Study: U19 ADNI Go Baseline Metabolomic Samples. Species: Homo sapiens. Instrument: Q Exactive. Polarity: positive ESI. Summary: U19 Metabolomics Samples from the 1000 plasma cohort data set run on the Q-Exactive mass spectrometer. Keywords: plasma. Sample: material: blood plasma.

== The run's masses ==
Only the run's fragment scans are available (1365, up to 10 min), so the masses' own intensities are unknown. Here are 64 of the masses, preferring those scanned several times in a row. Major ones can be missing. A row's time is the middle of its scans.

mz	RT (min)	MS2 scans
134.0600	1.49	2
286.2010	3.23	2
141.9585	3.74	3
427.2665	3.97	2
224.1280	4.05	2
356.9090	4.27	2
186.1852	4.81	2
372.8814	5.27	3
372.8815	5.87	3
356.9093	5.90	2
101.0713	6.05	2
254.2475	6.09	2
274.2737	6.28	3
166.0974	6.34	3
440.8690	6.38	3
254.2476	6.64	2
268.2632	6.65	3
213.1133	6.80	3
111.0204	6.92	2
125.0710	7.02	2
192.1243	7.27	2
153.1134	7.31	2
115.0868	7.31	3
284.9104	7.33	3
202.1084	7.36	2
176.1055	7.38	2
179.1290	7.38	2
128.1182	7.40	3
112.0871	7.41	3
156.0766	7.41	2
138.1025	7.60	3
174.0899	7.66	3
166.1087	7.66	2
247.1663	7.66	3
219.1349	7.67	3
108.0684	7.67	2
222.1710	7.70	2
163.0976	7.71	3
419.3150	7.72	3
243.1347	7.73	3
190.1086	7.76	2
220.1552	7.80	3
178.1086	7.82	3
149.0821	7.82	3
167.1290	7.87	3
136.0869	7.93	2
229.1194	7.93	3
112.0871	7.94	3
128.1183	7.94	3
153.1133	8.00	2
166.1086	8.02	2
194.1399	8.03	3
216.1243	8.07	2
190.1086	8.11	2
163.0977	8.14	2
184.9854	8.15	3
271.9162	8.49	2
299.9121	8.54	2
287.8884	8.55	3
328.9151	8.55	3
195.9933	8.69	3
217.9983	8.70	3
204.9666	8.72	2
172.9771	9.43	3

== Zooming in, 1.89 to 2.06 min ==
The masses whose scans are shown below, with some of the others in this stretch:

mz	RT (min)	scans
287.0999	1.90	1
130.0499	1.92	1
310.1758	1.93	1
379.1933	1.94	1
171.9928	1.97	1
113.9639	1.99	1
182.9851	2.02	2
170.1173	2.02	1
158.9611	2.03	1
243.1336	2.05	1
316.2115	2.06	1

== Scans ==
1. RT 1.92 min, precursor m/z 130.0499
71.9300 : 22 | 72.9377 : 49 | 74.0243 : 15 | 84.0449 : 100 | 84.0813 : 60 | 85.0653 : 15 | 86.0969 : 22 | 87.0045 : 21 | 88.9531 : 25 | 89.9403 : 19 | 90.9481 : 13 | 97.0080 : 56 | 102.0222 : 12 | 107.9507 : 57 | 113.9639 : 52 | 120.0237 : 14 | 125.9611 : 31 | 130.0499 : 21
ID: The ion is C5H8NO3+. Possibly formed in the source. Much of the strong signal is not assigned to this ion.

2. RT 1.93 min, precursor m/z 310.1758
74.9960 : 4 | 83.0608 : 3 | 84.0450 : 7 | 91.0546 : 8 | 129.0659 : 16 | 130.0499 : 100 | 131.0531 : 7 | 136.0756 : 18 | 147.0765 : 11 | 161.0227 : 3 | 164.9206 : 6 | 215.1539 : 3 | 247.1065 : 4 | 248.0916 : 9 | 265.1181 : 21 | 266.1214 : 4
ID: C15H24N3O4+; most likely C15H20N2O4 as [M+NH4]+. No structure assigned.
Annotated peaks: m/z 84.0450 C4H6NO+; m/z 91.0546 C7H7+; m/z 129.0659 C5H9N2O2+ (loss of C10H15NO2); m/z 130.0499 C5H8NO3+ (loss of C10H16N2O); m/z 136.0756 C8H10NO+ (loss of C7H14N2O3); m/z 147.0765 C5H11N2O3+ (loss of C10H13NO); m/z 265.1181 C13H17N2O4+ (loss of C2H7N)
Candidates for C15H20N2O4 [M+NH4]+, with the chance of each: Phenyl-butyryl-glutamine, NC(=O)CCC(NC(=O)CCCc1ccccc1)C(=O)O, p=0.14; none of these, p=0.86

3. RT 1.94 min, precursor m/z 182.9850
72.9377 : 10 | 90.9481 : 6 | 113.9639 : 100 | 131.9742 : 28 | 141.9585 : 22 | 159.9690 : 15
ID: Likely inorganic or metal-containing ion.

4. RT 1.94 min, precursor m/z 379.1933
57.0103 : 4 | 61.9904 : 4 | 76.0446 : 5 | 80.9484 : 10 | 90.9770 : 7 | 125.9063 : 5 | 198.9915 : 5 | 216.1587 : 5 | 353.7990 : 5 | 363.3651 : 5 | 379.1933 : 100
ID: The ion is C15H32NaO9+. Another ion of the same compound would help confirm this.

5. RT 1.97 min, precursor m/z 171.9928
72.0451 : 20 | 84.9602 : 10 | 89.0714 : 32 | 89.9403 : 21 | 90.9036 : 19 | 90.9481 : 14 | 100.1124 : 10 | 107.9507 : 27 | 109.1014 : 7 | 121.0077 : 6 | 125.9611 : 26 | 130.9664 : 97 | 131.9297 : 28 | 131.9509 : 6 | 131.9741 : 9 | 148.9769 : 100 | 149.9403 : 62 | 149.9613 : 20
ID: Likely inorganic or metal-containing ion.

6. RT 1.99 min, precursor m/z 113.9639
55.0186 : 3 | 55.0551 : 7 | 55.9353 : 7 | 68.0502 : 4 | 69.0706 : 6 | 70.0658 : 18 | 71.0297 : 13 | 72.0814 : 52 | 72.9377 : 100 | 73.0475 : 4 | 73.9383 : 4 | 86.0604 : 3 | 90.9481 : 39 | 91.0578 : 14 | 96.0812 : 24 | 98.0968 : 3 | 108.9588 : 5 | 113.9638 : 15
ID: Likely iron adduct ion: FeC2H4NO+. This scan alone may not settle the call.

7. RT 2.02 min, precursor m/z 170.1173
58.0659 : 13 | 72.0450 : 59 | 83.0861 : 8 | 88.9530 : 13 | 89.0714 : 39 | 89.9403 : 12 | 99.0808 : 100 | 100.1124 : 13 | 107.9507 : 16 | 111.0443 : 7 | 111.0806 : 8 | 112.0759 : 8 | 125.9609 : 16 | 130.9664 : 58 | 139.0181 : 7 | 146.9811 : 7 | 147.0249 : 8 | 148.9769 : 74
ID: C9H16NO2+; most likely C9H15NO2 as [M+H]+. No structure assigned. Much of the strong signal is not assigned to this ion.

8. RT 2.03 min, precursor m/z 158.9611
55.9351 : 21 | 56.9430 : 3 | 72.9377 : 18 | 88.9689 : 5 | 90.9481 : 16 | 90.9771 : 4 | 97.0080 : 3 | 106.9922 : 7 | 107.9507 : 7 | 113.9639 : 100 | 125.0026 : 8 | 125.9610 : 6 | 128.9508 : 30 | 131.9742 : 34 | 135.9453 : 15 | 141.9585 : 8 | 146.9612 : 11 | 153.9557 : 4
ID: Likely inorganic or metal-containing ion.

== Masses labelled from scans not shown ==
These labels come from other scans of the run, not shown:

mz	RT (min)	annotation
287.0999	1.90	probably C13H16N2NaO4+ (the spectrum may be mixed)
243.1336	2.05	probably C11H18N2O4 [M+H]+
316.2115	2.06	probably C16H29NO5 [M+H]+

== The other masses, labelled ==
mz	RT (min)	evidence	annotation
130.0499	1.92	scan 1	probably C5H8NO3+ (the spectrum may be mixed)
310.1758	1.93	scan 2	probably C15H20N2O4 [M+NH4]+
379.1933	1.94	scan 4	probably C15H32NaO9+
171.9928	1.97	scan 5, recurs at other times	probably an inorganic or metal-containing ion (perhaps background, or a peak's tail)
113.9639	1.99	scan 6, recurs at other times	probably an iron adduct ion (perhaps background, or a peak's tail)
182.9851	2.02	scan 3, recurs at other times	probably an inorganic or metal-containing ion (perhaps background, or a peak's tail)
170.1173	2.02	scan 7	probably C9H15NO2 [M+H]+ (the spectrum may be mixed)
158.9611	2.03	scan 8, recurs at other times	probably an inorganic or metal-containing ion (perhaps background, or a peak's tail)